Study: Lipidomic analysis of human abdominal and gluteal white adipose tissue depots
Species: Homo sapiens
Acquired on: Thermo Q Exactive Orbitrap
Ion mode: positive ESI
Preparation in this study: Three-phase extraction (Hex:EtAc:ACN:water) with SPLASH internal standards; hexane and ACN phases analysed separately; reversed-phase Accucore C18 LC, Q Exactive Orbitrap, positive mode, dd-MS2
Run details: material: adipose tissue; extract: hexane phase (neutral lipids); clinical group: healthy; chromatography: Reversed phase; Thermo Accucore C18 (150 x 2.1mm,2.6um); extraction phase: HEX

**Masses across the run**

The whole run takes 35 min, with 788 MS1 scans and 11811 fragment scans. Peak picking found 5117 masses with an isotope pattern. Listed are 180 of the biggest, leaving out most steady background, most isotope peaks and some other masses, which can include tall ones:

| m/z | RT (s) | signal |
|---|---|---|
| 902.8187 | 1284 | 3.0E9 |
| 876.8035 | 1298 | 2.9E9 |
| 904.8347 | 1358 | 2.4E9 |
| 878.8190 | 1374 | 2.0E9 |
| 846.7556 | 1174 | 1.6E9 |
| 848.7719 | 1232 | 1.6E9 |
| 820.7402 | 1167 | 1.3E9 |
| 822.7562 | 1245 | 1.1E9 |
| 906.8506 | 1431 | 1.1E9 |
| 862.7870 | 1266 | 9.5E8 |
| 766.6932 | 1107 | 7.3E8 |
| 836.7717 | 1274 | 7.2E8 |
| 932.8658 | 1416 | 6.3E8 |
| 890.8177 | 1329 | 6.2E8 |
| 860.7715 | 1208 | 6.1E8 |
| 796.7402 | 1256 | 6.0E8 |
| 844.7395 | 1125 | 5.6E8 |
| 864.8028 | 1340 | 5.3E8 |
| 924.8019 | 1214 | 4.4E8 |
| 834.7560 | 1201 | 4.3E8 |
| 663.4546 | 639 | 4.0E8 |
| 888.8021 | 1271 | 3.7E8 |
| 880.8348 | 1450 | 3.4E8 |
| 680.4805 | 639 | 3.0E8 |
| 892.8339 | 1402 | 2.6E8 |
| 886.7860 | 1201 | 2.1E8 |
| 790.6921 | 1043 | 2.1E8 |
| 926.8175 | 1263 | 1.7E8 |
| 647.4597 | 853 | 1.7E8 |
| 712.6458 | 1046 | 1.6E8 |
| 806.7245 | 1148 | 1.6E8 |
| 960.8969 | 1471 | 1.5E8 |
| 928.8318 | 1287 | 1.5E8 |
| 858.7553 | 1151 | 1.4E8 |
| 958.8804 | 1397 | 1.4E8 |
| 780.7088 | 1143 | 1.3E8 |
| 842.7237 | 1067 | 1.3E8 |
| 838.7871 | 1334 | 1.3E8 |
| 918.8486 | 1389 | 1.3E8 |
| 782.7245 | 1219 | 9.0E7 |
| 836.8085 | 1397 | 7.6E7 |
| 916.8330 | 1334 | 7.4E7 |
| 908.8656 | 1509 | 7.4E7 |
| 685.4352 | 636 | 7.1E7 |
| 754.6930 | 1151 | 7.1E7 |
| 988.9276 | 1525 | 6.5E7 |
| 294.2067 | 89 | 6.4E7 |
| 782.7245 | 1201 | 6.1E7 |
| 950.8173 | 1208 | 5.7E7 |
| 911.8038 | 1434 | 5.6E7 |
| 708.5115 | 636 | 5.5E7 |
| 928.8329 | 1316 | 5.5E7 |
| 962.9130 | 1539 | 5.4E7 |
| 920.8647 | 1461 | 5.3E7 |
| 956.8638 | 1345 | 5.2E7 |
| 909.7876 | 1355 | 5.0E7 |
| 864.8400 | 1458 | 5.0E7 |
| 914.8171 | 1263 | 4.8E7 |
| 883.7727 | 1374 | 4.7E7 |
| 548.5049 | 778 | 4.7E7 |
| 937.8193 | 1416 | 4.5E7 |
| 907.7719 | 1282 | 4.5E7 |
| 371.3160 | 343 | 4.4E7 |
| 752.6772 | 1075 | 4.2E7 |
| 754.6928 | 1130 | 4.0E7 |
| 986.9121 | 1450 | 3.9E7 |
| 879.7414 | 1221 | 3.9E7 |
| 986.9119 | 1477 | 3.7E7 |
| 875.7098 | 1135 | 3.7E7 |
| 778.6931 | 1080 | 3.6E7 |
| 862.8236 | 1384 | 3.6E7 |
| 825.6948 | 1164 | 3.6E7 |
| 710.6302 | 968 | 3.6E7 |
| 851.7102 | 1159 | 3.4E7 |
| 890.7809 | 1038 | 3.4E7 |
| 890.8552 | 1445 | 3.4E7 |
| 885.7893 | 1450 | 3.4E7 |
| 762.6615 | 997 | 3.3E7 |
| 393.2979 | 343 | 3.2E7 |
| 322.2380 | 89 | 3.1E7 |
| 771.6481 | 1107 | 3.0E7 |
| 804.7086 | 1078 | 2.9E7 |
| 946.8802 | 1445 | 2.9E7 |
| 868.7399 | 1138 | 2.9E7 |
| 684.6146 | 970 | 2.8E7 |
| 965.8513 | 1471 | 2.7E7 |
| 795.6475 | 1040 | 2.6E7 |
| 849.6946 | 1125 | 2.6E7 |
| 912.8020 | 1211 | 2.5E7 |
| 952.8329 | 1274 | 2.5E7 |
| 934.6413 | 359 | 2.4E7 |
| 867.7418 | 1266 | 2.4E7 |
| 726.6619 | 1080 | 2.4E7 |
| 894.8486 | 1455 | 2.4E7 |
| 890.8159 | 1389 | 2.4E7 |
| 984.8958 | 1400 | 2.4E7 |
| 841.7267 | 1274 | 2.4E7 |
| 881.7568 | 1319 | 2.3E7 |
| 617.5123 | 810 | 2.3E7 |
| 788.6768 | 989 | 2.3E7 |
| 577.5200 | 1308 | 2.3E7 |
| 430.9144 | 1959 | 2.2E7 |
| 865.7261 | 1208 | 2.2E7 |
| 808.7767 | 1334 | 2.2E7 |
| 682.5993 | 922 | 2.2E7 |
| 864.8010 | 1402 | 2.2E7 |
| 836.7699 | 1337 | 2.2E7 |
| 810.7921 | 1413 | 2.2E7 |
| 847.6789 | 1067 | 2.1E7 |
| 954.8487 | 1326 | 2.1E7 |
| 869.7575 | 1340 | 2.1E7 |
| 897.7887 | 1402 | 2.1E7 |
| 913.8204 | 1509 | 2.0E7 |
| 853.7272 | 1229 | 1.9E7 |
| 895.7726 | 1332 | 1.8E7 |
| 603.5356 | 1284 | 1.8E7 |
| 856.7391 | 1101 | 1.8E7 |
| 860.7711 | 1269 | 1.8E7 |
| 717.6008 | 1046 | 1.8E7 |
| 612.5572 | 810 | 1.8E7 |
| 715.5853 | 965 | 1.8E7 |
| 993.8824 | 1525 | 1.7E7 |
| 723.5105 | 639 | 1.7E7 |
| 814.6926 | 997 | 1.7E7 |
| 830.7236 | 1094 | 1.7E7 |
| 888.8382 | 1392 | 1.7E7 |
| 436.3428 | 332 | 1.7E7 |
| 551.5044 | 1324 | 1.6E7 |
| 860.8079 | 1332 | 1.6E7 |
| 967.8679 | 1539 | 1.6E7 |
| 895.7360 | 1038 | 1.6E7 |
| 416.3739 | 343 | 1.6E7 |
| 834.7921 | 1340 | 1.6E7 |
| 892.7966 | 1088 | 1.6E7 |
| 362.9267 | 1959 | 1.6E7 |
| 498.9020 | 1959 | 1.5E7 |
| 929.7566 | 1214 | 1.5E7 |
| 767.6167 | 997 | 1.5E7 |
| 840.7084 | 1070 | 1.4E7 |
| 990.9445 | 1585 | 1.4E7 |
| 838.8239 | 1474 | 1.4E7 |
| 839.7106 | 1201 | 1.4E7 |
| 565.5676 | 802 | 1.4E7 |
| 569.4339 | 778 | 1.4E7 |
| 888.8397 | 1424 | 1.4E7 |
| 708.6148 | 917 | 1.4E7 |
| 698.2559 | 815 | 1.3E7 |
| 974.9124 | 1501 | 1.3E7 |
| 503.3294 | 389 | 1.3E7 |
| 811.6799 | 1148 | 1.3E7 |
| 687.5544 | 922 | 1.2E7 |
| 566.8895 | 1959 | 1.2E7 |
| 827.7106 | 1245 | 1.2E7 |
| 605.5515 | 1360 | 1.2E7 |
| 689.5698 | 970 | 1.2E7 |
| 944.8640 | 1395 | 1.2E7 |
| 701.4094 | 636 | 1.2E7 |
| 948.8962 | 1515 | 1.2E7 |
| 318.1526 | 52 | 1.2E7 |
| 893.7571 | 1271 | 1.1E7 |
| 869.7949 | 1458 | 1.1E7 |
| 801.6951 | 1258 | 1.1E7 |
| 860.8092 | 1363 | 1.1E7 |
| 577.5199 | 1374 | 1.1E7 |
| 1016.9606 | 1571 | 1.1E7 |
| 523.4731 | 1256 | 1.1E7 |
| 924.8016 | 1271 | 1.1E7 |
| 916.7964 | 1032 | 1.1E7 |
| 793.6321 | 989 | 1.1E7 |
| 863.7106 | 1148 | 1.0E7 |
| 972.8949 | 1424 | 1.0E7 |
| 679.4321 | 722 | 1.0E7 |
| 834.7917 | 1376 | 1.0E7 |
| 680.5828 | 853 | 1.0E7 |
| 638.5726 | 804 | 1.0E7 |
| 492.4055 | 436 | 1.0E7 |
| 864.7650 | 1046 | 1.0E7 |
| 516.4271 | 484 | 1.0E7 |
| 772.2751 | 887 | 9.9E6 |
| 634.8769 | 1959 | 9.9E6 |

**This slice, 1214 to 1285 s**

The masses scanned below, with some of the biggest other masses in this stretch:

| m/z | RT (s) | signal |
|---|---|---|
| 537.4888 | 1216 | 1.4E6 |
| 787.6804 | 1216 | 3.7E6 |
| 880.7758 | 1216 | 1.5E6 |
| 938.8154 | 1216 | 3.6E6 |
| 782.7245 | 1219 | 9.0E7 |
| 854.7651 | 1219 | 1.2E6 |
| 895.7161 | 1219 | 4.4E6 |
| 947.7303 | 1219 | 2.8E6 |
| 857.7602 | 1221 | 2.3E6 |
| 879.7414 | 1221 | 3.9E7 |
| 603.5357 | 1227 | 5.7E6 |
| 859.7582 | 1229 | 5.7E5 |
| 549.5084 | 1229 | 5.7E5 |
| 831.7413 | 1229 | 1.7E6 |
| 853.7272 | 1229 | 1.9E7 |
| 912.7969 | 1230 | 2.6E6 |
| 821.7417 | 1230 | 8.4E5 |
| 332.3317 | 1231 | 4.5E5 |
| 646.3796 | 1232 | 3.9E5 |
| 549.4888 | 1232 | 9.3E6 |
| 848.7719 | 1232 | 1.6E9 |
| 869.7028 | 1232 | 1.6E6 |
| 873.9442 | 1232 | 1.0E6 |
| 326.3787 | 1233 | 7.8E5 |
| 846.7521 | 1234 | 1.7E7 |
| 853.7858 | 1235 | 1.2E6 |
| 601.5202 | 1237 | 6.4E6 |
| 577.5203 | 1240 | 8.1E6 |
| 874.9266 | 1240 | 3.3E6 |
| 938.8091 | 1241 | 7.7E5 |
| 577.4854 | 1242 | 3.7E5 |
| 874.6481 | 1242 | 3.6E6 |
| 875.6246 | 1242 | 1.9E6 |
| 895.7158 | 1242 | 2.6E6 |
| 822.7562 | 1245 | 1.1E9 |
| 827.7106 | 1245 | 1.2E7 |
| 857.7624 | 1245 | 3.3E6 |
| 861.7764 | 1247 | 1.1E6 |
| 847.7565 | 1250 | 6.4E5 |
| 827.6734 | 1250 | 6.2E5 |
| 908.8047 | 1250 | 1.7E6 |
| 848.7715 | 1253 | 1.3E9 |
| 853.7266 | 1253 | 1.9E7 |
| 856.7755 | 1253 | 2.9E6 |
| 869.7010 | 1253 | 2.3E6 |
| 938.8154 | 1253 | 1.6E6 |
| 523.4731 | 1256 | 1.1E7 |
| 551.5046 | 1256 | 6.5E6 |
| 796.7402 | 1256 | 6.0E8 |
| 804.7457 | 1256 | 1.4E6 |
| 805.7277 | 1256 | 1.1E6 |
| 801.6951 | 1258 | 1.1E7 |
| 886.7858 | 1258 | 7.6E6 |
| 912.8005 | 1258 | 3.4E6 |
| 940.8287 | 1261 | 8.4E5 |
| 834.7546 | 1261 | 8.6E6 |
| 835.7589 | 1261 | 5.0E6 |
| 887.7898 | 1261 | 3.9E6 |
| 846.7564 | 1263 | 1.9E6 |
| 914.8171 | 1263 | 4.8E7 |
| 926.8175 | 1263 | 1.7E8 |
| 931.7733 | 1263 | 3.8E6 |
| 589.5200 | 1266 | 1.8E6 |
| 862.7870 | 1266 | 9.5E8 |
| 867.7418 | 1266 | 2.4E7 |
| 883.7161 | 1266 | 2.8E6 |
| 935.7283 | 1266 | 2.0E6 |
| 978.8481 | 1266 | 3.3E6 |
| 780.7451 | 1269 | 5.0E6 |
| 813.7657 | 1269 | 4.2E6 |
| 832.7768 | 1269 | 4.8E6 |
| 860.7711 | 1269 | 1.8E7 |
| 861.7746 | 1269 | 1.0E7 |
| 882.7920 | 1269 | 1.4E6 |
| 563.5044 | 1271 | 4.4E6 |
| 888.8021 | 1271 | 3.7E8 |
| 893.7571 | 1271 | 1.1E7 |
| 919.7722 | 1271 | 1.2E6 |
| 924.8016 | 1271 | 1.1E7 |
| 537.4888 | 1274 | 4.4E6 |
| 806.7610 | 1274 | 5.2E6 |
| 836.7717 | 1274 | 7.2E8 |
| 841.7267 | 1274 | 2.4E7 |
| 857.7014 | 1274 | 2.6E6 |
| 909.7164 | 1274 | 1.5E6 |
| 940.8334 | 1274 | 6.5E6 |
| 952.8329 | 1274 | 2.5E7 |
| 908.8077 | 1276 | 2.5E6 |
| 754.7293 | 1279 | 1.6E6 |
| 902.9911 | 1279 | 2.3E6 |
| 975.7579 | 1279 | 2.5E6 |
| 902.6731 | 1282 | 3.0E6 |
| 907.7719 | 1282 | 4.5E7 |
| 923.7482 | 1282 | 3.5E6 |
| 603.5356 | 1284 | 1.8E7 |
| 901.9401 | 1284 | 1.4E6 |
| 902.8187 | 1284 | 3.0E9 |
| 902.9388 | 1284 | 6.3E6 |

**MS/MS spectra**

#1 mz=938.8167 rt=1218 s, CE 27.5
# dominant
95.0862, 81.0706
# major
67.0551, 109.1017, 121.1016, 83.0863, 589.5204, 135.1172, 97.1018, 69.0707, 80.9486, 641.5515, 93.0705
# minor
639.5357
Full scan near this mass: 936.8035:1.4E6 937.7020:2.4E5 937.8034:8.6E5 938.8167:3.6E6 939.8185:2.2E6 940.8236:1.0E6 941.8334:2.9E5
The ion is C60H108NO6+. Likely class: Glycerolipids.
Peaks:
- 67.0551: C5H7+
- 69.0707: C5H9+
- 81.0706: C6H9+
- 83.0863: C6H11+
- 93.0705: C7H9+
- 95.0862: C7H11+
- 97.1018: C7H13+
- 109.1017: C8H13+
- 589.5204: C38H69O4+
- 639.5357: C42H71O4+
- 641.5515: C42H73O4+

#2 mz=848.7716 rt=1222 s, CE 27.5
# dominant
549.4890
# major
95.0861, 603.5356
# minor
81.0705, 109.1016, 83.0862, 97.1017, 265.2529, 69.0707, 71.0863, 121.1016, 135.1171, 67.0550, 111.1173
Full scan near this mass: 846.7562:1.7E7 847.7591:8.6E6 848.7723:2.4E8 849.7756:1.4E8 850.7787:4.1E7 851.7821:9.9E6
[M+NH4]+ of TG 50:2, C53H98O6 (rule-based lipid annotation).
Peaks:
- 67.0550: C5H7+
- 69.0707: C5H9+
- 71.0863: C5H11+
- 81.0705: C6H9+
- 83.0862: C6H11+
- 95.0861: C7H11+
- 97.1017: C7H13+
- 109.1016: C8H13+
- 111.1173: C8H15+
- 549.4890: C35H65O4+
- 603.5356: C39H71O4+

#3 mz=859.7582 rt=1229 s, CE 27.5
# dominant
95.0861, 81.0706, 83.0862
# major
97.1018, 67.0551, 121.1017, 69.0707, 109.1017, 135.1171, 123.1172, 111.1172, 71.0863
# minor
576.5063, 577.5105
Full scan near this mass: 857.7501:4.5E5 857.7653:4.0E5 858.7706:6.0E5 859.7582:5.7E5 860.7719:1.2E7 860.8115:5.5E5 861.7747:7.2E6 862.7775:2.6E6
Ion formula probably C54H100NO6+. The selected precursor is its M+1 isotope peak.

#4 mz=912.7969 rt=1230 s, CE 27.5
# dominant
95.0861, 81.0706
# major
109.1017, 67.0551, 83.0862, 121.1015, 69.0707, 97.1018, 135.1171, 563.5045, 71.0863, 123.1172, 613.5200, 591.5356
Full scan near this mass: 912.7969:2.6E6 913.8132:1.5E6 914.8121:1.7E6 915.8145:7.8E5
Ion formula probably C56H107NNaO6+. Another ion of the same compound would help confirm this.
Peaks:
- 67.0551: C5H7+
- 69.0707: C5H9+
- 71.0863: C5H11+
- 81.0706: C6H9+
- 83.0862: C6H11+
- 95.0861: C7H11+
- 97.1018: C7H13+
- 109.1017: C8H13+
- 613.5200: C38H70NaO4+

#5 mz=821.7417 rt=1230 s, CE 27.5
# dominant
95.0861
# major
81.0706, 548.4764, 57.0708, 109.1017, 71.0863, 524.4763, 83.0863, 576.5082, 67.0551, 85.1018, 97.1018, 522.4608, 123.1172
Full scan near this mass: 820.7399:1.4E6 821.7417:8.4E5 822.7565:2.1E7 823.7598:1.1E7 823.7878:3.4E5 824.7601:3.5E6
Ion formula probably C51H98NO6+.

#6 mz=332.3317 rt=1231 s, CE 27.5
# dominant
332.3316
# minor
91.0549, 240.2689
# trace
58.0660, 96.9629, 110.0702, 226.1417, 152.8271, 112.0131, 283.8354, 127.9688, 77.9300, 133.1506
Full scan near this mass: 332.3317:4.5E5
Small ions: 91.0549 C7H7+, 58.0660 C3H8N+. Commonly read as 91.0549 (benzyl or tropylium), though other structures fit. No formula scored well. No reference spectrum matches.

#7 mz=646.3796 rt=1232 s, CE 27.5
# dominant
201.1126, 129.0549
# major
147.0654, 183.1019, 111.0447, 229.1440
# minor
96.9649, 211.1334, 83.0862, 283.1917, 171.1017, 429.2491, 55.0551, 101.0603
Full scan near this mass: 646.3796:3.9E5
Ion formula probably C32H56NO12+.
Peaks:
- 55.0551: C4H7+
- 83.0862: C6H11+
- 101.0603: C5H9O2+
- 111.0447: C6H7O2+
- 129.0549: C6H9O3+
- 147.0654: C6H11O4+
- 171.1017: C9H15O3+
- 183.1019: C10H15O3+
- 201.1126: C10H17O4+
- 211.1334: C12H19O3+
- 229.1440: C12H21O4+
- 283.1917: C16H27O4+
- 429.2491: C22H37O8+
Structure candidates for C32H52O12 [M+NH4]+, most likely first:
- 0.06 O=C1CCCCCCC(=O)OCCCCOC(=O)CCCCC(=O)OCCCCOC(=O)CCCCC(=O)OCCCCO1 (in silico)
- 0.05 O=C1CCCCC(=O)OCCCCOC(=O)CCCCC(=O)OCCCCOC(=O)CCCCC(=O)OCCCCCCO1 (in silico)
- 0.89 other

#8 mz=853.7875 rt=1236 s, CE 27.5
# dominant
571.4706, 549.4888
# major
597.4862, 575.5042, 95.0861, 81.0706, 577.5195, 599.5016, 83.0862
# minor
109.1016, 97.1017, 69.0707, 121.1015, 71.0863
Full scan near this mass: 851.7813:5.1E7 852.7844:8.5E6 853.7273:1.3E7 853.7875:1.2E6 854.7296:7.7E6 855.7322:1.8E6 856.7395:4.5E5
Small ions: 109.1016 C8H13+, 97.1017 C7H13+, 95.0861 C7H11+, 83.0862 C6H11+, 81.0706 C6H9+, 71.0863 C5H11+, 69.0707 C5H9+. No formula scored well. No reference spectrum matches. The spectrum may be mixed.

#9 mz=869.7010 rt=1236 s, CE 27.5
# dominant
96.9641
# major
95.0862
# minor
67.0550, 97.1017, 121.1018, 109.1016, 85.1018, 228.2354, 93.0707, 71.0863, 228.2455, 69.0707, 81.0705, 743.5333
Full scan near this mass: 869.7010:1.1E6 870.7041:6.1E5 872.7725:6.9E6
This mass peaks at the same time as that of scan 2, and together they fit one molecule, C53H98O6, as [M+NH4]+ there and [M+K]+ here. So this ion is probably C53H98KO6+.
Peaks:
- 67.0550: C5H7+
- 69.0707: C5H9+
- 71.0863: C5H11+
- 81.0705: C6H9+
- 85.1018: C6H13+
- 93.0707: C7H9+
- 95.0862: C7H11+
- 97.1017: C7H13+
- 109.1016: C8H13+

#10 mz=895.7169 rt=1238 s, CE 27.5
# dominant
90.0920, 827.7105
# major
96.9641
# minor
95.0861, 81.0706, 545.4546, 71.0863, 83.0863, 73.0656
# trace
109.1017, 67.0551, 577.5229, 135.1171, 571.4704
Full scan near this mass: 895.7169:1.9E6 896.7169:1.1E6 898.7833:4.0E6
Ion formula probably C55H100KO6+. Another ion of the same compound would help confirm this.

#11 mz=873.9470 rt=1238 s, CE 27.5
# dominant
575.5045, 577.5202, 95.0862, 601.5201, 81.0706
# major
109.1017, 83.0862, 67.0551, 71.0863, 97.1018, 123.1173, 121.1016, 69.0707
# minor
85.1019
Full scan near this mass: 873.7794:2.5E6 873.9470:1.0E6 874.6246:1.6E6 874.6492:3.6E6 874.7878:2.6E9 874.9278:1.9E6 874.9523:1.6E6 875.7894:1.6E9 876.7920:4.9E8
Small ions: 109.1017 C8H13+, 97.1018 C7H13+, 95.0862 C7H11+, 85.1019 C6H13+, 83.0862 C6H11+, 81.0706 C6H9+, 71.0863 C5H11+, 69.0707 C5H9+, 67.0551 C5H7+. No formula scored well. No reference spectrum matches. The spectrum may be mixed.

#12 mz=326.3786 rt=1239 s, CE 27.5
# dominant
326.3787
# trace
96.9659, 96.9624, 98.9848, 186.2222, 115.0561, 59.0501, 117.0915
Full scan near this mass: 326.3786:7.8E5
Ion formula probably C22H48N+.

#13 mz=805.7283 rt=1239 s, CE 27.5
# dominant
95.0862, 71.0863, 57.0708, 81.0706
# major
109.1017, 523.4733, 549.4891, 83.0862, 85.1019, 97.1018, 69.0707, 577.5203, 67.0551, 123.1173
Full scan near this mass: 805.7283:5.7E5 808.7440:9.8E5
Ion formula probably C51H97O6+.
Peaks:
- 57.0708: C4H9+
- 67.0551: C5H7+
- 69.0707: C5H9+
- 71.0863: C5H11+
- 81.0706: C6H9+
- 83.0862: C6H11+
- 85.1019: C6H13+
- 95.0862: C7H11+
- 97.1018: C7H13+
- 109.1017: C8H13+
- 523.4733: C33H63O4+
- 549.4891: C35H65O4+
- 577.5203: C37H69O4+

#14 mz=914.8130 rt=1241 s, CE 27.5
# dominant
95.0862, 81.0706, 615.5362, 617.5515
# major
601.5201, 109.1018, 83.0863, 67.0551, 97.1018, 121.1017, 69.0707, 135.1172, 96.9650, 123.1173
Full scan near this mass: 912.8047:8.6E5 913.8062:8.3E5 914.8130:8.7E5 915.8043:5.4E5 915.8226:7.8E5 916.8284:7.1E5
Ion formula probably C58H106NO6+.

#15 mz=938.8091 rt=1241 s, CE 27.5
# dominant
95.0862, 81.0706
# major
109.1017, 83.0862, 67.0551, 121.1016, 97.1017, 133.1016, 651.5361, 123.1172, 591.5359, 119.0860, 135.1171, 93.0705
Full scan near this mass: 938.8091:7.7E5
Small ions: 133.1016 C10H13+, 119.0860 C9H11+, 109.1017 C8H13+, 97.1017 C7H13+, 95.0862 C7H11+, 93.0705 C7H9+, 83.0862 C6H11+, 81.0706 C6H9+, 67.0551 C5H7+. No formula scored well. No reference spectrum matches.

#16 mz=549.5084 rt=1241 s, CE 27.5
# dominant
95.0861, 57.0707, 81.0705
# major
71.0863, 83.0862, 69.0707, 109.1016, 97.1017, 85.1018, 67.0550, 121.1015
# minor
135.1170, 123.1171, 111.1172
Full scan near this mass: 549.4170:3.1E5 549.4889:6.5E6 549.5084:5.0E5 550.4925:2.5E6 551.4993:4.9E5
Tentatively Irganox 1076, CCCCCCCCCCCCCCCCCCOC(=O)CCc1cc(C(C)(C)C)c(O)c(C(C)(C)C)c1 or a related isomer (C35H62O3, [M+NH4]+). The selected precursor is its M+1 isotope peak. The spectrum may be mixed.

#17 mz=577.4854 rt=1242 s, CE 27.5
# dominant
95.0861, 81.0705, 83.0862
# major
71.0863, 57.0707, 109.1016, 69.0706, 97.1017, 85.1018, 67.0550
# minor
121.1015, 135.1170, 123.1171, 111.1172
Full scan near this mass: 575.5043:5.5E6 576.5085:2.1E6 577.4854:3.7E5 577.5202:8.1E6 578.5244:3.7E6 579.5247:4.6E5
Ion formula probably C36H65O5+. The spectrum may be mixed.
Peaks:
- 57.0707: C4H9+
- 67.0550: C5H7+
- 69.0706: C5H9+
- 71.0863: C5H11+
- 81.0705: C6H9+
- 83.0862: C6H11+
- 85.1018: C6H13+
- 95.0861: C7H11+
- 97.1017: C7H13+
- 109.1016: C8H13+
- 111.1172: C8H15+

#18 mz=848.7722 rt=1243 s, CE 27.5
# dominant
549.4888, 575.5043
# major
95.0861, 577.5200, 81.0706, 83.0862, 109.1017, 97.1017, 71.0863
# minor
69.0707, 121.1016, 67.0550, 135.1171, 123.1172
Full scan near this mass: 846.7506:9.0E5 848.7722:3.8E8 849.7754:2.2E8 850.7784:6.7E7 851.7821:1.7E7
[M+NH4]+ of TG 50:2, C53H98O6 (rule-based lipid annotation).
Peaks:
- 67.0550: C5H7+
- 69.0707: C5H9+
- 71.0863: C5H11+
- 81.0706: C6H9+
- 83.0862: C6H11+
- 95.0861: C7H11+
- 97.1017: C7H13+
- 109.1017: C8H13+
- 549.4888: C35H65O4+
- 575.5043: C37H67O4+
- 577.5200: C37H69O4+

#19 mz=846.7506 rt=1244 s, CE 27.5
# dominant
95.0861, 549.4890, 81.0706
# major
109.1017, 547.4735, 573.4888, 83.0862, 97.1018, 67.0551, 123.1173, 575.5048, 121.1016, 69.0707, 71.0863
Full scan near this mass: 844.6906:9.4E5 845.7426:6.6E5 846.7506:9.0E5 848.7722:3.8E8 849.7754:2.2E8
Small ions: 109.1017 C8H13+, 97.1018 C7H13+, 95.0861 C7H11+, 83.0862 C6H11+, 81.0706 C6H9+, 71.0863 C5H11+, 69.0707 C5H9+, 67.0551 C5H7+. No formula scored well. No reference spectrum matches.

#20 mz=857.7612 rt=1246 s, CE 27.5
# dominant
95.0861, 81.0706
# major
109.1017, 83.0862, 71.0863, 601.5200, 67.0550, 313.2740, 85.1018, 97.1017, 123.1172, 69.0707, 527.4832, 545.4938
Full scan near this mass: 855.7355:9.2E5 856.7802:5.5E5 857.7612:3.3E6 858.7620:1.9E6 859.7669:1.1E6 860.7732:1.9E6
Likely formula C55H100O6 ([M+H]+, ion C55H101O6+).
Peaks:
- 67.0550: C5H7+
- 69.0707: C5H9+
- 71.0863: C5H11+
- 81.0706: C6H9+
- 83.0862: C6H11+
- 85.1018: C6H13+
- 95.0861: C7H11+
- 97.1017: C7H13+
- 109.1017: C8H13+
- 527.4832: C36H63O2+
- 545.4938: C36H65O3+
- 601.5200: C39H69O4+

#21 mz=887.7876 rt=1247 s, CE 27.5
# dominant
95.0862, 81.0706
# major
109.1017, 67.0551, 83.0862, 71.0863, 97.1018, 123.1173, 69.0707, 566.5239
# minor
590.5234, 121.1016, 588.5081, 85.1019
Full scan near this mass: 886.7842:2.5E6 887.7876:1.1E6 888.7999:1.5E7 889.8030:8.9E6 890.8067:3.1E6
Ion formula probably C56H104NO6+.

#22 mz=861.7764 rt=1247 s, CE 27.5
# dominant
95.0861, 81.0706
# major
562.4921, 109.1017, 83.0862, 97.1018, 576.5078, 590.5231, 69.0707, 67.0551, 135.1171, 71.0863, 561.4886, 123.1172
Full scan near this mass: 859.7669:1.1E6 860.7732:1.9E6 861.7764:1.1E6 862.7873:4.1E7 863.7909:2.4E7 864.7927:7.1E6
Ion formula probably C54H102NO6+.

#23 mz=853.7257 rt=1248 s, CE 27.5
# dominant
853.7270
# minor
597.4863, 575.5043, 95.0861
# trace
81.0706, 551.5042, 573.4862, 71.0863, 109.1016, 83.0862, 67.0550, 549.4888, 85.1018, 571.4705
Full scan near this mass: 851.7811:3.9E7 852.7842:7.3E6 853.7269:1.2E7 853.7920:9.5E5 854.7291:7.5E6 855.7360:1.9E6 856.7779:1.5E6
Elutes with scan 18, and together they fit one molecule, C53H98O6, as [M+NH4]+ there and [M+Na]+ here. So this ion is probably C53H98NaO6+.
Peaks:
- 67.0550: C5H7+
- 71.0863: C5H11+
- 81.0706: C6H9+
- 83.0862: C6H11+
- 85.1018: C6H13+
- 95.0861: C7H11+
- 109.1016: C8H13+
- 571.4705: C35H64NaO4+
- 573.4862: C35H66NaO4+
- 597.4863: C37H66NaO4+
- 853.7270: C53H98NaO6+ precursor

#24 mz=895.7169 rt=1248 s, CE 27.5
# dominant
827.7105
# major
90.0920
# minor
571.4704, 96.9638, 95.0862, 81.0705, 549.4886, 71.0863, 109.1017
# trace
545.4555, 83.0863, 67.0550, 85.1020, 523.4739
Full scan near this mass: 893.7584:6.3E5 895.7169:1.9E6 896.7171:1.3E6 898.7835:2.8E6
Appears at about the same time as scan 20, and the two masses fit one molecule, C55H100O6, as [M+H]+ there and [M+K]+ here. So this ion is probably C55H100KO6+.

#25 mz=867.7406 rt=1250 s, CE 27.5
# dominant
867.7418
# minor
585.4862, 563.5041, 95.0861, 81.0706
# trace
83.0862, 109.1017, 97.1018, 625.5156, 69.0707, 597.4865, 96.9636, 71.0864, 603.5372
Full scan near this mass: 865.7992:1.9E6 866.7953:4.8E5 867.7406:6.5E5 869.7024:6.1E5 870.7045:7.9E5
Ion formula probably C54H100NaO6+.
Peaks:
- 69.0707: C5H9+
- 71.0864: C5H11+
- 81.0706: C6H9+
- 83.0862: C6H11+
- 95.0861: C7H11+
- 97.1018: C7H13+
- 109.1017: C8H13+
- 563.5041: C34H68NaO4+
- 585.4862: C36H66NaO4+
- 597.4865: C37H66NaO4+
- 867.7418: C54H100NaO6+ precursor

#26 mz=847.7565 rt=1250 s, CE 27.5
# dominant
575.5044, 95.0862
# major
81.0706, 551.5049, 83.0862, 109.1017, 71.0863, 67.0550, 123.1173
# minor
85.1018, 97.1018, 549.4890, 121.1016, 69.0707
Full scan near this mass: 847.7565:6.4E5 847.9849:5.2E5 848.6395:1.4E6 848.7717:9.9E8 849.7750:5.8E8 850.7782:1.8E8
Ion formula probably C53H100NO6+.

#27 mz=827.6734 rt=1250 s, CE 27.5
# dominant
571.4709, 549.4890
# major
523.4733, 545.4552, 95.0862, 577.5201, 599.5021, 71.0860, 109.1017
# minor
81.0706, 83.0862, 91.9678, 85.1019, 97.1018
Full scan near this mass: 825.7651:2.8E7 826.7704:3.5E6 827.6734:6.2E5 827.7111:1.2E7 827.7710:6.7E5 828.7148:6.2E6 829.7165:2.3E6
Small ions: 109.1017 C8H13+, 97.1018 C7H13+, 95.0862 C7H11+, 85.1019 C6H13+, 83.0862 C6H11+, 81.0706 C6H9+, 71.0860 C5H11+. No formula scored well. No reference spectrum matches. The spectrum may be mixed.

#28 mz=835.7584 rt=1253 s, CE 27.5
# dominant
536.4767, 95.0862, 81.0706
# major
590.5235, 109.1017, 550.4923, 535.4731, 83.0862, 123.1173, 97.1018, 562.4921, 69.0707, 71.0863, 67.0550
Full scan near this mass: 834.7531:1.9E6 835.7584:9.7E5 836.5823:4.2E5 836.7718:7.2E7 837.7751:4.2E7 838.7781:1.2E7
The ion is C52H100NO6+. Likely class: Glycerolipids. The selected precursor is its M+1 isotope peak.

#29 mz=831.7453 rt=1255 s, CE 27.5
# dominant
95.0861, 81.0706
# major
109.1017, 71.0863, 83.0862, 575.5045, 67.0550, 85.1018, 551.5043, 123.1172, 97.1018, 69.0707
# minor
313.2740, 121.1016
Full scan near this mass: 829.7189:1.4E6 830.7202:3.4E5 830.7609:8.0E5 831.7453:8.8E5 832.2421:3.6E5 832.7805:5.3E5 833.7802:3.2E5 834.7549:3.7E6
Ion formula probably C53H99O6+.
Peaks:
- 67.0550: C5H7+
- 69.0707: C5H9+
- 71.0863: C5H11+
- 81.0706: C6H9+
- 83.0862: C6H11+
- 85.1018: C6H13+
- 95.0861: C7H11+
- 97.1018: C7H13+
- 109.1017: C8H13+
- 551.5043: C35H67O4+
- 575.5045: C37H67O4+

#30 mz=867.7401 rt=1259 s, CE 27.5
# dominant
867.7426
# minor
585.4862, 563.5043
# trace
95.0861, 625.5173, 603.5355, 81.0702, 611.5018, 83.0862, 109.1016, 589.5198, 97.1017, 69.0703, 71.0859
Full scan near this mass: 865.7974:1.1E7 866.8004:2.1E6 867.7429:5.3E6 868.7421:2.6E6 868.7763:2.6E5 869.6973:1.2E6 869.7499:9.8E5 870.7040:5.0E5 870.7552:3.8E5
Ion formula probably C54H100NaO6+.
Peaks:
- 69.0703: C5H9+
- 71.0859: C5H11+
- 81.0702: C6H9+
- 83.0862: C6H11+
- 95.0861: C7H11+
- 97.1017: C7H13+
- 109.1016: C8H13+
- 585.4862: C36H66NaO4+
- 603.5355: C37H72NaO4+
- 867.7426: C54H100NaO6+ precursor

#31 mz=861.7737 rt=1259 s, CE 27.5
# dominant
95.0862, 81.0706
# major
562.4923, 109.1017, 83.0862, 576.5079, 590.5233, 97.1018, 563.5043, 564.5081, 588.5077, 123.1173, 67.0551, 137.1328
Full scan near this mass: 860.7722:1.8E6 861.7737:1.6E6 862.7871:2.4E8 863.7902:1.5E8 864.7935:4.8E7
Ion formula probably C54H102NO6+.

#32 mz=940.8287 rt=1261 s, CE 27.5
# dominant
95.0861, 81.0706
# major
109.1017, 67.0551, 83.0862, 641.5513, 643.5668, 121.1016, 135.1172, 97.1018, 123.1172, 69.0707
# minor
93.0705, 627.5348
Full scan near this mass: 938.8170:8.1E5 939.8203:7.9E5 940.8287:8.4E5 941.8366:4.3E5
Ion formula probably C60H108NO6+.

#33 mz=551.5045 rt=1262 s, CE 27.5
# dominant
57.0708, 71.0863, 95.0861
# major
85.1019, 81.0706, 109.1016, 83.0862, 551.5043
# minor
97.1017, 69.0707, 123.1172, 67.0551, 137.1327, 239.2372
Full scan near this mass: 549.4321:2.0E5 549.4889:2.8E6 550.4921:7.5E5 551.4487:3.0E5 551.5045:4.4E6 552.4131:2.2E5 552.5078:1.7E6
Ion formula probably C35H67O4+.
Peaks:
- 57.0708: C4H9+
- 67.0551: C5H7+
- 69.0707: C5H9+
- 71.0863: C5H11+
- 81.0706: C6H9+
- 83.0862: C6H11+
- 85.1019: C6H13+
- 95.0861: C7H11+
- 97.1017: C7H13+
- 109.1016: C8H13+
- 137.1327: C10H17+
- 239.2372: C16H31O+
- 551.5043: C35H67O4+ precursor

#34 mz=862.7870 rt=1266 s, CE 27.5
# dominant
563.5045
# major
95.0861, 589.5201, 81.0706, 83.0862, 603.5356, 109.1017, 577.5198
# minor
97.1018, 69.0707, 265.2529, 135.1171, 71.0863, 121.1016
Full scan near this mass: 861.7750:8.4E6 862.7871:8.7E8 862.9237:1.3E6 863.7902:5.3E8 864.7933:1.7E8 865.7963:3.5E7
This mass peaks at the same time as that of scan 25, and together they fit one molecule, C54H100O6, as [M+Na]+ there and [M+NH4]+ here. [M+NH4]+ of TG 51:2, C54H100O6 (rule-based lipid annotation). Sum composition; the individual chains are not resolved.
Peaks:
- 69.0707: C5H9+
- 71.0863: C5H11+
- 81.0706: C6H9+
- 83.0862: C6H11+
- 95.0861: C7H11+
- 97.1018: C7H13+
- 109.1017: C8H13+
- 265.2529: C18H33O+
- 563.5045: C36H67O4+
- 577.5198: C37H69O4+
- 589.5201: C38H69O4+
- 603.5356: C39H71O4+

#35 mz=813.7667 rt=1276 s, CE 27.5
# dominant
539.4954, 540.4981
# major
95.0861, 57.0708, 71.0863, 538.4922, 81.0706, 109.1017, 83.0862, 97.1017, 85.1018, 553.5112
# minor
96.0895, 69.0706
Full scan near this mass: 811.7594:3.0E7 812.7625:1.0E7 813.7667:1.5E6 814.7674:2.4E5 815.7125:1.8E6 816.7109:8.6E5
The ion is C49H101N2O6+. Another ion of the same compound would help confirm this.
Peaks:
- 57.0708: C4H9+
- 69.0706: C5H9+
- 71.0863: C5H11+
- 81.0706: C6H9+
- 83.0862: C6H11+
- 85.1018: C6H13+
- 95.0861: C7H11+
- 97.1017: C7H13+
- 109.1017: C8H13+

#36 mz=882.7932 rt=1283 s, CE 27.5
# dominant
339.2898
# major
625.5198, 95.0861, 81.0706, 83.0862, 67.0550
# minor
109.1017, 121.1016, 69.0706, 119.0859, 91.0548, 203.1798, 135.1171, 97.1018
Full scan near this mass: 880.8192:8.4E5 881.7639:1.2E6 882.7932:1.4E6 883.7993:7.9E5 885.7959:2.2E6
Ion formula probably C57H104NO5+.
Peaks:
- 67.0550: C5H7+
- 69.0706: C5H9+
- 81.0706: C6H9+
- 83.0862: C6H11+
- 91.0548: C7H7+
- 95.0861: C7H11+
- 97.1018: C7H13+
- 109.1017: C8H13+
- 119.0859: C9H11+
- 203.1798: C15H23+
- 339.2898: C21H39O3+

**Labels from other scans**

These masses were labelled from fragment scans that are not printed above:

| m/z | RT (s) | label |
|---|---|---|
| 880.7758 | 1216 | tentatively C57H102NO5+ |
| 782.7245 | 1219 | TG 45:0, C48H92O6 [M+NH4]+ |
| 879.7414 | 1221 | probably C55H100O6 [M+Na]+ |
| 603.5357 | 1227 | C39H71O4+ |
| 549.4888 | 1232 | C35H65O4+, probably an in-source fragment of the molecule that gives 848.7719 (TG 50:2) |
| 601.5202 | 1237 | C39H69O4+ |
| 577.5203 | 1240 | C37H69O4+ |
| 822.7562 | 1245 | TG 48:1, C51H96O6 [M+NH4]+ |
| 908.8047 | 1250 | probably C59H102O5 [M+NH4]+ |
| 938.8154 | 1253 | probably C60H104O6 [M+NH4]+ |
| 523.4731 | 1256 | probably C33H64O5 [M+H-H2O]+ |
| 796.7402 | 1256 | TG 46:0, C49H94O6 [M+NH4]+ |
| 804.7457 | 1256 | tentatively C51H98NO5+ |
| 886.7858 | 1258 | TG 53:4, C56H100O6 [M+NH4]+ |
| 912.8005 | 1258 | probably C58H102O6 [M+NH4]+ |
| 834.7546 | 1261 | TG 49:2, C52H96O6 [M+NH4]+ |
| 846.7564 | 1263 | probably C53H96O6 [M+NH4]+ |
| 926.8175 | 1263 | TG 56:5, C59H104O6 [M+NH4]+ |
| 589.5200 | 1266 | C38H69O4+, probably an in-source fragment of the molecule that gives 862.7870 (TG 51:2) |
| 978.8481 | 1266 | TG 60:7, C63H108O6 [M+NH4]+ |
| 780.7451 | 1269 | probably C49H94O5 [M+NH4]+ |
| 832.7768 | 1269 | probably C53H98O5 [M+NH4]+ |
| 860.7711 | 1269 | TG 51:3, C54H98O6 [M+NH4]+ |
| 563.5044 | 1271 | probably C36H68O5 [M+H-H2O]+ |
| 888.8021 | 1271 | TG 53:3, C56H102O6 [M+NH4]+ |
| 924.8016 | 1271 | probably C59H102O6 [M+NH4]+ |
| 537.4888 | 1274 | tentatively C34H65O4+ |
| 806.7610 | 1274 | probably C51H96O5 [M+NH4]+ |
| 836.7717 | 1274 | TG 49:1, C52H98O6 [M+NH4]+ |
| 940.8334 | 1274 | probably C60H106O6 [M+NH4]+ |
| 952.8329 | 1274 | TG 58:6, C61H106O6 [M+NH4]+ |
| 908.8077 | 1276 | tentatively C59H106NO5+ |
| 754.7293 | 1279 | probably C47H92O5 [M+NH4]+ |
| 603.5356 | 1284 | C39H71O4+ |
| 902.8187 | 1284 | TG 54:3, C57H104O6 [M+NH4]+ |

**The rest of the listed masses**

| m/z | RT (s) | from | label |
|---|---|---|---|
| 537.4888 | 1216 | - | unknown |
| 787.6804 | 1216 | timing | probably [M+Na]+ of the molecule that gives 782.7245 (TG 45:0) |
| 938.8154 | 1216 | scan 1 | C60H108NO6+ |
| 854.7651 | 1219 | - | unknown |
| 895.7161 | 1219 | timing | probably [M+K]+ of the molecule that gives 879.7414 (C55H100O6) |
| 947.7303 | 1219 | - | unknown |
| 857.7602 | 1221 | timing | probably [M+H]+ of the molecule that gives 879.7414 (C55H100O6) |
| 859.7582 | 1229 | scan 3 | perhaps an isotope peak of C54H100NO6+ |
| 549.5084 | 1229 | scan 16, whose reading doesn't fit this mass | unknown |
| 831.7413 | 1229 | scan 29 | tentatively C53H99O6+ |
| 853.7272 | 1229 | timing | probably [M+Na]+ of the molecule that gives 848.7719 (TG 50:2) |
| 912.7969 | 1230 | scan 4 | tentatively C56H107NNaO6+ |
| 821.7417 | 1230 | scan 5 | perhaps an isotope peak of C51H98NO6+ |
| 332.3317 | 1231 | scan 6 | unknown |
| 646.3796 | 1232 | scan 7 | tentatively C32H56NO12+ |
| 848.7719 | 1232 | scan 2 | TG 50:2, C53H98O6 [M+NH4]+ |
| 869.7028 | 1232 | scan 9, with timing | probably [M+K]+ of the molecule that gives 848.7719 (TG 50:2) |
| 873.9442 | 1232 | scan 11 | unknown |
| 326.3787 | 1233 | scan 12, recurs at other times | tentatively C22H48N+ (perhaps background, or a peak's tail) |
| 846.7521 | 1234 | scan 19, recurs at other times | unknown (perhaps background, or a peak's tail) |
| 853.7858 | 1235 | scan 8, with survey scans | probably an isotope peak of 848.7719 |
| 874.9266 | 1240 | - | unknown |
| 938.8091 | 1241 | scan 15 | unknown |
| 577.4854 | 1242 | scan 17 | tentatively C36H65O5+ (the spectrum may be mixed) |
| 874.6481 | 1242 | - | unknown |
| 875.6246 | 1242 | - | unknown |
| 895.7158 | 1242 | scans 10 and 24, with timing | probably [M+K]+ of the molecule that gives 857.7624 (C55H100O6) |
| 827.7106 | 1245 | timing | probably [M+Na]+ of the molecule that gives 822.7562 (TG 48:1) |
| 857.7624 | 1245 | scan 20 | probably C55H100O6 [M+H]+ |
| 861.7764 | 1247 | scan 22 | perhaps an isotope peak of C54H102NO6+ |
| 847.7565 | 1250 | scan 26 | perhaps an isotope peak of C53H100NO6+ |
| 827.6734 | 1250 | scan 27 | unknown |
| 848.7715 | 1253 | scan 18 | TG 50:2, C53H98O6 [M+NH4]+ |
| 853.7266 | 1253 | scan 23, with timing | probably [M+Na]+ of the molecule that gives 848.7715 (TG 50:2) |
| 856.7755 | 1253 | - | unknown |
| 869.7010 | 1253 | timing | probably [M+K]+ of the molecule that gives 848.7715 (TG 50:2) |
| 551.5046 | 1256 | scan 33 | tentatively C35H67O4+ |
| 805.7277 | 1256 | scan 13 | tentatively C51H97O6+ |
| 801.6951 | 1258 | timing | probably [M+Na]+ of the molecule that gives 796.7402 (TG 46:0) |
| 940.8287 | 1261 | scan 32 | perhaps an isotope peak of C60H108NO6+ |
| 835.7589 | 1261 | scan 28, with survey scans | probably an isotope peak of 834.7546 |
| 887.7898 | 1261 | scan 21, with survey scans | probably an isotope peak of 886.7858 |
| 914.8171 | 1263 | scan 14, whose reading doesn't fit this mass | unknown |
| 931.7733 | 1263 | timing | probably [M+Na]+ of the molecule that gives 926.8175 (TG 56:5) |
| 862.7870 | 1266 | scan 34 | TG 51:2, C54H100O6 [M+NH4]+ |
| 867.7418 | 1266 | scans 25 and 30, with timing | probably [M+Na]+ of the molecule that gives 862.7870 (TG 51:2) |
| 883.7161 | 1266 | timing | probably [M+K]+ of the molecule that gives 862.7870 (TG 51:2) |
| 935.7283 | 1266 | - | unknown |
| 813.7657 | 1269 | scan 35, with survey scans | probably an isotope peak of 810.7560, and not the ion that its scan alone suggests |
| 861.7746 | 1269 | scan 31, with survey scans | probably an isotope peak of 860.7711 |
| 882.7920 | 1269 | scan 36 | tentatively C57H104NO5+ |
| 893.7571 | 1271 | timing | probably [M+Na]+ of the molecule that gives 888.8021 (TG 53:3) |
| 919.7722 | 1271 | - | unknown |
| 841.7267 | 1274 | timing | probably [M+Na]+ of the molecule that gives 836.7717 (TG 49:1) |
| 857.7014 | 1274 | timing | probably [M+K]+ of the molecule that gives 836.7717 (TG 49:1) |
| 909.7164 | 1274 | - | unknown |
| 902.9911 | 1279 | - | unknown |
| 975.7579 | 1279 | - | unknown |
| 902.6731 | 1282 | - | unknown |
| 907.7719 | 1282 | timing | probably [M+Na]+ of the molecule that gives 902.8187 (TG 54:3) |
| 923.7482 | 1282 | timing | probably [M+K]+ of the molecule that gives 902.8187 (TG 54:3) |
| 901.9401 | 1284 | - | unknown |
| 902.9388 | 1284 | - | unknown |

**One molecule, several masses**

- At 1219 s, 2 masses probably come from one molecule, TG 45:0 (C48H92O6): 782.7245 [M+NH4]+ and 787.6804 [M+Na]+.
- At 1221 s, 3 masses probably come from one molecule, C55H100O6: 879.7414 [M+Na]+, 857.7602 [M+H]+ and 895.7161 [M+K]+.
- At 1232 s, 4 masses probably come from one molecule, TG 50:2 (C53H98O6): 848.7719 [M+NH4]+, 853.7272 [M+Na]+, 869.7028 [M+K]+ and 549.4888 fragment.
- At 1245 s, 2 masses probably come from one molecule, TG 48:1 (C51H96O6): 822.7562 [M+NH4]+ and 827.7106 [M+Na]+.
- At 1245 s, 2 masses probably come from one molecule, C55H100O6: 857.7624 [M+H]+ and 895.7158 [M+K]+.
- At 1253 s, 3 masses probably come from one molecule, TG 50:2 (C53H98O6): 848.7715 [M+NH4]+, 853.7266 [M+Na]+ and 869.7010 [M+K]+.
- At 1256 s, 2 masses probably come from one molecule, TG 46:0 (C49H94O6): 796.7402 [M+NH4]+ and 801.6951 [M+Na]+.
- At 1263 s, 2 masses probably come from one molecule, TG 56:5 (C59H104O6): 926.8175 [M+NH4]+ and 931.7733 [M+Na]+.
- At 1266 s, 4 masses probably come from one molecule, TG 51:2 (C54H100O6): 862.7870 [M+NH4]+, 867.7418 [M+Na]+, 883.7161 [M+K]+ and 589.5200 fragment.
- At 1271 s, 2 masses probably come from one molecule, TG 53:3 (C56H102O6): 888.8021 [M+NH4]+ and 893.7571 [M+Na]+.
- At 1274 s, 3 masses probably come from one molecule, TG 49:1 (C52H98O6): 836.7717 [M+NH4]+, 841.7267 [M+Na]+ and 857.7014 [M+K]+.
- At 1284 s, 3 masses probably come from one molecule, TG 54:3 (C57H104O6): 902.8187 [M+NH4]+, 907.7719 [M+Na]+ and 923.7482 [M+K]+.